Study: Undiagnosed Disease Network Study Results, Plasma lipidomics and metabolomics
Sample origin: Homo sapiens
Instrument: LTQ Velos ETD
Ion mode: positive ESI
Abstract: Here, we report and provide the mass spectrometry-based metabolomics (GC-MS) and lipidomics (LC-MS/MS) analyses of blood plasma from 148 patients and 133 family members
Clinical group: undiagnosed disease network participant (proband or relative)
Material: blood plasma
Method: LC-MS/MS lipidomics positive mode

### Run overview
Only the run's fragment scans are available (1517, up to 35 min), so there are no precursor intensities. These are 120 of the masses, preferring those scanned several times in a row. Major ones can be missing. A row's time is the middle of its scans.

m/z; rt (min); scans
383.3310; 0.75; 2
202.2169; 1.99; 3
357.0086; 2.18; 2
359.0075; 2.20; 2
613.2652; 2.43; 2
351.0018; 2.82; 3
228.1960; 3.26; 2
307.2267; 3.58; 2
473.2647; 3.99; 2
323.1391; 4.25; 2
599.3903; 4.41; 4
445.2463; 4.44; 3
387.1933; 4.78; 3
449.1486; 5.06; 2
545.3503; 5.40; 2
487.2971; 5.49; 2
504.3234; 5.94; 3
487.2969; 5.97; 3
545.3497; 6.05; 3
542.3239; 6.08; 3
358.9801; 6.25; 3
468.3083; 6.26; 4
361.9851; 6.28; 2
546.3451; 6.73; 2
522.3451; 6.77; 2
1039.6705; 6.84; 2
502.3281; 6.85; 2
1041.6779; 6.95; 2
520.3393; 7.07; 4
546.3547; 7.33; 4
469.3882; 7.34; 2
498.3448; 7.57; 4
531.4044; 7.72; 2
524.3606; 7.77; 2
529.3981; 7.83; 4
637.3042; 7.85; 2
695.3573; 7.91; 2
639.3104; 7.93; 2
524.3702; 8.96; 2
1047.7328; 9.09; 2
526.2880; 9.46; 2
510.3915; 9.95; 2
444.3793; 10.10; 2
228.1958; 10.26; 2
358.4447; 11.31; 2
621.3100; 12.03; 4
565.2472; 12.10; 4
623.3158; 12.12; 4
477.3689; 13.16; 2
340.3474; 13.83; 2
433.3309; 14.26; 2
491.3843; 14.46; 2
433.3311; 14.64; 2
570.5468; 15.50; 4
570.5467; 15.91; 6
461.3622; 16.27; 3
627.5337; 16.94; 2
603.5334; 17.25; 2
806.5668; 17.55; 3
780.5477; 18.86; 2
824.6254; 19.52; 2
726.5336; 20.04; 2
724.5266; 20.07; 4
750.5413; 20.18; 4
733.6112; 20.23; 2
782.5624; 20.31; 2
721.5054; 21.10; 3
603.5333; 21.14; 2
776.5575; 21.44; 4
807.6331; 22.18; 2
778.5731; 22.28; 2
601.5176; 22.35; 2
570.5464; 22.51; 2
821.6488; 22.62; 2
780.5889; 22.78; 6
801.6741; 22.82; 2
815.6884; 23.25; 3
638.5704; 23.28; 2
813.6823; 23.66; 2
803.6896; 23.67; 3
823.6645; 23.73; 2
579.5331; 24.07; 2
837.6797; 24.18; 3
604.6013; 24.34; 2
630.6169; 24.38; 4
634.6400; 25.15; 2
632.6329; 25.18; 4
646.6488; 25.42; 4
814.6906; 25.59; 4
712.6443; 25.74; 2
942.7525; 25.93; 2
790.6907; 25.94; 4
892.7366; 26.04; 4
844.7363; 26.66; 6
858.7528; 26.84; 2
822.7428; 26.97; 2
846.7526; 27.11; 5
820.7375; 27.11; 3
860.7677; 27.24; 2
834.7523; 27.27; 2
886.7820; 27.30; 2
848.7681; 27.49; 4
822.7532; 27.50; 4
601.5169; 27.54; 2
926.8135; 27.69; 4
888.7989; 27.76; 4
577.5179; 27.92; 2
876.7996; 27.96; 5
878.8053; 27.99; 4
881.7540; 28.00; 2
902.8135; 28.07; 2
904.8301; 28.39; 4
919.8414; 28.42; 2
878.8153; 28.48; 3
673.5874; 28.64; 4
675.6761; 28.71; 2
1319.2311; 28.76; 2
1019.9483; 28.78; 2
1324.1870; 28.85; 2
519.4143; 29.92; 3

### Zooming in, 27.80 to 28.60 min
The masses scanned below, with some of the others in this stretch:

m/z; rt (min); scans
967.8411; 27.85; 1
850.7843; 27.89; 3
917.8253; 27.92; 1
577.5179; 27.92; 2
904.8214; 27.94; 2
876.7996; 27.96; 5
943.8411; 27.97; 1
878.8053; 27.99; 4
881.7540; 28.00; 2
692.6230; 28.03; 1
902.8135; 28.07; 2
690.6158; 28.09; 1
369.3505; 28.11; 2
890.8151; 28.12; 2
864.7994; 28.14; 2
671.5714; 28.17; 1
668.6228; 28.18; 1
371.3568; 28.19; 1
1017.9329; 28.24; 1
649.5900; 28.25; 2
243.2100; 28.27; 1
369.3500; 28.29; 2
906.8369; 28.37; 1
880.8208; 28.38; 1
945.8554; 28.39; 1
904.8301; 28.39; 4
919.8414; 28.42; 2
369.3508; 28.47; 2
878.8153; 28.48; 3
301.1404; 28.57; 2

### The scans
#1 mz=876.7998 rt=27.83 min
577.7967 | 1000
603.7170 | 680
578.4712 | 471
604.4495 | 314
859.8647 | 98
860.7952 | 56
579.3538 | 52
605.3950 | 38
Best ion formula, uncertain: C55H106NO6+. Some main peaks are unassigned, so the spectrum may be mixed.

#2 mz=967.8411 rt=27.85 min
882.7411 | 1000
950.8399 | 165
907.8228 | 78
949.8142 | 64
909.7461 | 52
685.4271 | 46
Best ion formula, uncertain: C61H111N2O6+. Another ion of the same compound would help confirm this. Confidence 0.73.
Peak formulas, by exact mass:
- 882.7411 = C55H98N2O6+•
- 907.8228 = C59H107N2O4+
- 950.8399 = C61H110N2O5+•

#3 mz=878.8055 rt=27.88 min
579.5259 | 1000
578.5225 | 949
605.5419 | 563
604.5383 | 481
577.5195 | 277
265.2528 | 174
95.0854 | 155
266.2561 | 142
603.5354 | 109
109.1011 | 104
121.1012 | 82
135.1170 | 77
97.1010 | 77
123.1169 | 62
Best ion formula, uncertain: C55H106NO6+. What was isolated is the M+2 isotope of that ion.

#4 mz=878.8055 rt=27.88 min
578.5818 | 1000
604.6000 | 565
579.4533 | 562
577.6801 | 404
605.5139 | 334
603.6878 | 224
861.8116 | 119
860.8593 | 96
Best ion formula, uncertain: C55H106NO6+. What was isolated is the M+2 isotope of that ion.

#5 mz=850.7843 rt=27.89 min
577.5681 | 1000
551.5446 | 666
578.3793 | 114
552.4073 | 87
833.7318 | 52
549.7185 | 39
Best ion formula, uncertain: C53H104NO6+.

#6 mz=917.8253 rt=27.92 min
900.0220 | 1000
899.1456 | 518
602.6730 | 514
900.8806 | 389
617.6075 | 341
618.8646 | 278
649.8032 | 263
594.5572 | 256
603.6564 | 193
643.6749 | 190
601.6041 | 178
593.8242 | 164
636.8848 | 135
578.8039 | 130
Best ion formula, uncertain: C57H109N2O6+. Another ion of the same compound would help confirm this.

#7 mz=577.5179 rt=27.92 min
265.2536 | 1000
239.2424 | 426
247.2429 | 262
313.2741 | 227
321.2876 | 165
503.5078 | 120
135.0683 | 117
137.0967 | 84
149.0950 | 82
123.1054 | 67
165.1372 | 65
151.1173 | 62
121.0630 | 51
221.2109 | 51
Best ion formula, uncertain: C37H69O4+. A better scan would help confirm this. Confidence 0.78.
Peak formulas, by exact mass:
- 137.0967 = C9H13O+
- 247.2429 = C18H31+
- 265.2536 = C18H33O+
- 313.2741 = C19H37O3+

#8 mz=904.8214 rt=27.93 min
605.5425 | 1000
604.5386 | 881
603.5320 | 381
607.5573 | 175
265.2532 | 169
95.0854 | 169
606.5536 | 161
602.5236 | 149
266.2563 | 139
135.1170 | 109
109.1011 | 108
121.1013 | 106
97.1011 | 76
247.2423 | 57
Ion formula C57H108NO6+; adduct and structure open. What was isolated is the M+2 isotope of that ion.

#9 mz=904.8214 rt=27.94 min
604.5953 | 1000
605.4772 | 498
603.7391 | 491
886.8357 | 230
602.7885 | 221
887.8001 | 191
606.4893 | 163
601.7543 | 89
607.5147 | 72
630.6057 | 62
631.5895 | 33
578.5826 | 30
Best ion formula, uncertain: C57H108NO6+. What was isolated is the M+2 isotope of that ion.

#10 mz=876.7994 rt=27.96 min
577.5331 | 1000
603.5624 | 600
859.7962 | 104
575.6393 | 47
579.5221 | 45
Best ion formula, uncertain: C55H106NO6+. A better scan would help confirm this.

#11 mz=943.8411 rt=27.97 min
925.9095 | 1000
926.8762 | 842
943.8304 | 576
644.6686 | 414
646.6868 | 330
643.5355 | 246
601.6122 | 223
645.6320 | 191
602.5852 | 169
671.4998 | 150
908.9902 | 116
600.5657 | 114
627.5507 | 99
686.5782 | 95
Best ion formula, uncertain: C59H111N2O6+. Another ion of the same compound would help confirm this.

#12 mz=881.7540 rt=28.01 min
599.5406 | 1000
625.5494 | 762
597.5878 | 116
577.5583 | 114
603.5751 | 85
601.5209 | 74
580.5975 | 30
Ion C55H102NaO6+, likely [M+Na]+ of C55H102O6; structure open. Confidence 0.90. Likely class: Glycerolipids. A better scan would help confirm this.
Peak formulas, by exact mass:
- 577.5583 = C38H73O3+
- 601.5209 = C39H69O4+

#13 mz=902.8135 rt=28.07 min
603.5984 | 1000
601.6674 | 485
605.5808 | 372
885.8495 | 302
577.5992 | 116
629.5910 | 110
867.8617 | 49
Ion formula C57H108NO6+; adduct and structure open. A better scan would help confirm this.

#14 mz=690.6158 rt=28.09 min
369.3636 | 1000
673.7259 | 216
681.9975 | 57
Best ion formula, uncertain: C47H80NO2+. A better scan would help confirm this.

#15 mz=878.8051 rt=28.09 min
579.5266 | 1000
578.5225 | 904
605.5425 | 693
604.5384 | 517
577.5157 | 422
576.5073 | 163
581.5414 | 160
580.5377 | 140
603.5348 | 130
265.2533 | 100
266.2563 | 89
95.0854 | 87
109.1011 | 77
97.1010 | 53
Best ion formula, uncertain: C55H106NO6+. What was isolated is the M+2 isotope of that ion.

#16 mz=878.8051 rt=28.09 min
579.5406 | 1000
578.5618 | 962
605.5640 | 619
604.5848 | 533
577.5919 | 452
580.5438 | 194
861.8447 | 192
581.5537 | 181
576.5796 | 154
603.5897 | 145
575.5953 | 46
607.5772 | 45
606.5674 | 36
Best ion formula, uncertain: C55H106NO6+. What was isolated is the M+2 isotope of that ion.

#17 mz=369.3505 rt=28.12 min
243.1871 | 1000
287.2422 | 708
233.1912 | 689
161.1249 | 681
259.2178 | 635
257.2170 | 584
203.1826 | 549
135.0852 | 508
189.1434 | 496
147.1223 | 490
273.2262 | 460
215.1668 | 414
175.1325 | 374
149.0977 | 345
Best ion formula, uncertain: C27H45+. A better scan would help confirm this. Some main peaks are unassigned, so the spectrum may be mixed.

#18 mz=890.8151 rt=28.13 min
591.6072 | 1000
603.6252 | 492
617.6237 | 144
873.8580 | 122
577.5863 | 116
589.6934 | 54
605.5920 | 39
Best ion formula, uncertain: C56H108NO6+.
Peak formulas, by exact mass:
- 591.6072 = C40H79O2+
- 617.6237 = C42H81O2+

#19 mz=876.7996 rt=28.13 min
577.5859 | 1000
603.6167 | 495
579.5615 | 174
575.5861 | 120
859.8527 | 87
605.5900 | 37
Comes out with scan 12, and together they fit one molecule, C55H102O6, as [M+Na]+ there and [M+NH4]+ here. The ion is then C55H106NO6+.

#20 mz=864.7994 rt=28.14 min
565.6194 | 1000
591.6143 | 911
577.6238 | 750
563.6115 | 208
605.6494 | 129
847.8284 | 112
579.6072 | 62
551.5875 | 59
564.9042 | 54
Ion formula C54H106NO6+; adduct and structure open. A better scan would help confirm this.

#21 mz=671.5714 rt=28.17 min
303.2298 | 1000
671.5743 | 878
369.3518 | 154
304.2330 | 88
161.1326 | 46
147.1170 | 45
[M+Na]+ of C45H76O2. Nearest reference: CE 18:2; the fit is partial. Belongs to cholesteryl ester.
Peak formulas, by exact mass:
- 161.1326 = C12H17+
- 303.2298 = C18H32NaO2+
- 369.3518 = C27H45+
- 671.5743 = precursor

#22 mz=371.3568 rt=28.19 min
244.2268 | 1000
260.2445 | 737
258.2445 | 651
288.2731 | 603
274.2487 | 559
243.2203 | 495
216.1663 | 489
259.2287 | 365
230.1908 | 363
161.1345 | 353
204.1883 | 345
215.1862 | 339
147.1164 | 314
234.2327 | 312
By mass alone: 147.1164 C11H15+.

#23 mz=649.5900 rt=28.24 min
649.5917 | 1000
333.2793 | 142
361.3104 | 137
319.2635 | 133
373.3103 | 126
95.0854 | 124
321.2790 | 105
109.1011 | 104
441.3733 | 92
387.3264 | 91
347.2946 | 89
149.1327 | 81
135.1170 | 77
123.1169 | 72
Elutes with scan 21, and the two masses fit one molecule, C45H76O2, as [M+Na]+ there and [M+H]+ here. A weak lead: CE 18:2, C45H76O2, [M+H]+. Confidence 0.51.
Peak formulas, by exact mass:
- 95.0854 = C7H11+
- 109.1011 = C8H13+
- 123.1169 = C9H15+
- 135.1170 = C10H15+
- 149.1327 = C11H17+
- 319.2635 = C21H35O2+
- 321.2790 = C21H37O2+
- 333.2793 = C22H37O2+
- 347.2946 = C23H39O2+
- 361.3104 = C24H41O2+
- 373.3103 = C25H41O2+
- 387.3264 = C26H43O2+
- 441.3733 = C30H49O2+
- 649.5917 = precursor

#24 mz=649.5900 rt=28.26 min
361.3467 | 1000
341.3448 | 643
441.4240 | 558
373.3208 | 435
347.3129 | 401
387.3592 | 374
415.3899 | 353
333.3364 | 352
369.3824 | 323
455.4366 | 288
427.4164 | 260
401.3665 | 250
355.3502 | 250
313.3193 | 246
Appears at about the same time as scan 21, and the two masses fit one molecule, C45H76O2, as [M+Na]+ there and [M+H]+ here. So this ion is probably C45H77O2+.

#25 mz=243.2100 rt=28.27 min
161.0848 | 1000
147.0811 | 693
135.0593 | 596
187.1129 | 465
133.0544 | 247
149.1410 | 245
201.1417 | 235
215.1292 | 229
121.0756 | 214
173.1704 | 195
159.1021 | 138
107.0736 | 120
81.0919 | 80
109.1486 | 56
Ion formula C18H27+; adduct and structure open. A better scan would help confirm this. Some main peaks are unassigned, so the spectrum may be mixed.

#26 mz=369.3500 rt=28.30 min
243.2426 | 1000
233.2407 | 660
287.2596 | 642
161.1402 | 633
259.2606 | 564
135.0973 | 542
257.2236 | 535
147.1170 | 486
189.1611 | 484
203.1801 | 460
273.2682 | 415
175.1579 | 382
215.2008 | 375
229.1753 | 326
Best ion formula, uncertain: C27H45+. A better scan would help confirm this. Some main peaks are unassigned, so the spectrum may be mixed.

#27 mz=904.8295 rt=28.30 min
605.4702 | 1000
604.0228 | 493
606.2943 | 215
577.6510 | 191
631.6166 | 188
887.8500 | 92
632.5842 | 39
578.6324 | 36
Best ion formula, uncertain: C57H110NO6+. Some main peaks are unassigned, so the spectrum may be mixed.

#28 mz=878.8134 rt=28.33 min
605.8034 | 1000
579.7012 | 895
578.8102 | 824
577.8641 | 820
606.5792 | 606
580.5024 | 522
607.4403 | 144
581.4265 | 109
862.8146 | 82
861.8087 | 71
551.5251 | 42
Ion formula C55H108NO6+; adduct and structure open. A better scan would help confirm this.

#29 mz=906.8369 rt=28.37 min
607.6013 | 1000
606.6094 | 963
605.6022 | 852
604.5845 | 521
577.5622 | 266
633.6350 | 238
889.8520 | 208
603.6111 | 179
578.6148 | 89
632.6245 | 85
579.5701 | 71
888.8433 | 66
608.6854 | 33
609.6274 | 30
Ion formula C57H110NO6+; adduct and structure open. What was isolated is the M+2 isotope of that ion.

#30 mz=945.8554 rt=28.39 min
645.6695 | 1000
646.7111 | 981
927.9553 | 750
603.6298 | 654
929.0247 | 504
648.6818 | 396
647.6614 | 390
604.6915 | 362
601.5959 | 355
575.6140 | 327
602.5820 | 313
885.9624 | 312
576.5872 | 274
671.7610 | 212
Best ion formula, uncertain: C59H113N2O6+. Another ion of the same compound would help confirm this.

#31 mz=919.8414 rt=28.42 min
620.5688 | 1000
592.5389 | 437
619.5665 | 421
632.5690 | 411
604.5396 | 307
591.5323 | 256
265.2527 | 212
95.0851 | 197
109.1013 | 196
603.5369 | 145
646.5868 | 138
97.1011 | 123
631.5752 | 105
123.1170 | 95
Ion formula C57H111N2O6+; adduct and structure open. Another ion of the same compound would help confirm this. Confidence 0.90.
Peak formulas, by exact mass:
- 95.0851 = C7H11+
- 97.1011 = C7H13+
- 109.1013 = C8H13+
- 123.1170 = C9H15+
- 265.2527 = C18H33O+
- 591.5323 = C33H71N2O6+
- 603.5369 = C39H71O4+
- 619.5665 = C40H75O4+

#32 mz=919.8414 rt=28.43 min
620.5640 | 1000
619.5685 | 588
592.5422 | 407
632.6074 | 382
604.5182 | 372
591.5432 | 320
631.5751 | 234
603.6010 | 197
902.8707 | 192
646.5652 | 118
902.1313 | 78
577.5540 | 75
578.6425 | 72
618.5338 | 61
Best ion formula, uncertain: C57H111N2O6+. Another ion of the same compound would help confirm this. Confidence 0.74.
Peak formulas, by exact mass:
- 577.5540 = C38H73O3+
- 604.5182 = C37H68N2O4+•
- 619.5685 = C40H75O4+
- 620.5640 = C39H74NO4+
- 646.5652 = C40H74N2O4+•

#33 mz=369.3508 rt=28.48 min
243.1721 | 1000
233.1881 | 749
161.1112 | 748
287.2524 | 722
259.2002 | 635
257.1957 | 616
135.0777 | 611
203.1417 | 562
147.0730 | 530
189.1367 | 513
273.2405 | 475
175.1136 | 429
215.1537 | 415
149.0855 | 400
Ion formula C27H45+; adduct and structure open. A better scan would help confirm this. Some main peaks are unassigned, so the spectrum may be mixed.

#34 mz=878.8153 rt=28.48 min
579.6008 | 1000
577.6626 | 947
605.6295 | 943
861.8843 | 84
Best ion formula, uncertain: C55H108NO6+.

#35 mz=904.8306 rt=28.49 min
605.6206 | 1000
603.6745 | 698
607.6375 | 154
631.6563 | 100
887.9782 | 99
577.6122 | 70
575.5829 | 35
Best ion formula, uncertain: C57H110NO6+. A better scan would help confirm this.

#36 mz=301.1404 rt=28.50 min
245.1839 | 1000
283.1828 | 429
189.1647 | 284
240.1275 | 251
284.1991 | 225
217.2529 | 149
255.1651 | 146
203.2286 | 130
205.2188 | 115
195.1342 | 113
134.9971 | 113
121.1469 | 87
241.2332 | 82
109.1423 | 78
Best ion formula, uncertain: C16H22NaO4+. A better scan would help confirm this.

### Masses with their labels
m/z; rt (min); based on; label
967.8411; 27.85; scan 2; tentatively C61H111N2O6+
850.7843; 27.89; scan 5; tentatively C53H104NO6+
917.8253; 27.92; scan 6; tentatively C57H109N2O6+
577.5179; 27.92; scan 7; tentatively C37H69O4+
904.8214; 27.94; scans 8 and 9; perhaps an isotope peak of C57H108NO6+
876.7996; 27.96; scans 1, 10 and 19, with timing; probably [M+NH4]+ of the molecule that gives 881.7540 (C55H102O6)
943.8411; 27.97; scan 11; tentatively C59H111N2O6+
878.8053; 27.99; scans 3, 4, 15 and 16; perhaps an isotope peak of C55H106NO6+
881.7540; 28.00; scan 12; probably C55H102O6 [M+Na]+
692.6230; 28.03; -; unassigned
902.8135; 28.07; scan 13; probably C57H108NO6+
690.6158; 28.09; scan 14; tentatively C47H80NO2+
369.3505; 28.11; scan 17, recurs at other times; tentatively C27H45+ (the spectrum may be mixed) (perhaps background, or a peak's tail)
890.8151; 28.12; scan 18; tentatively C56H108NO6+
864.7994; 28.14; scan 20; probably C54H106NO6+
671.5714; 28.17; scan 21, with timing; probably [M+Na]+ of the molecule that gives 649.5900 (tentatively CE 18:2)
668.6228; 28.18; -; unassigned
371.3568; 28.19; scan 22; unassigned
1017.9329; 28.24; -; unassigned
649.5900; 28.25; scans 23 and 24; tentatively CE 18:2, C45H76O2 [M+H]+
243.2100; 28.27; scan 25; probably C18H27+ (the spectrum may be mixed)
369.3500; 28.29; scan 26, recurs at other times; tentatively C27H45+ (the spectrum may be mixed) (perhaps background, or a peak's tail)
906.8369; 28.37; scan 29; perhaps an isotope peak of C57H110NO6+
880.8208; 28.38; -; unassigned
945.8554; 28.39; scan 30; tentatively C59H113N2O6+
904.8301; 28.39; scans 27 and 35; tentatively C57H110NO6+ (the spectrum may be mixed)
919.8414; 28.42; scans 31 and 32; probably C57H111N2O6+
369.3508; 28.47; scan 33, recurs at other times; probably C27H45+ (the spectrum may be mixed) (perhaps background, or a peak's tail)
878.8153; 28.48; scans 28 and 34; probably C55H108NO6+
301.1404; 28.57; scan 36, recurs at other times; tentatively C16H22NaO4+ (perhaps background, or a peak's tail)

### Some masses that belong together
- At 28.00 min, 2 masses probably come from one molecule, C55H102O6: 881.7540 [M+Na]+ and 876.7996 [M+NH4]+.
- At 28.25 min, 2 masses probably come from one molecule, tentatively CE 18:2 (C45H76O2): 649.5900 [M+H]+ and 671.5714 [M+Na]+.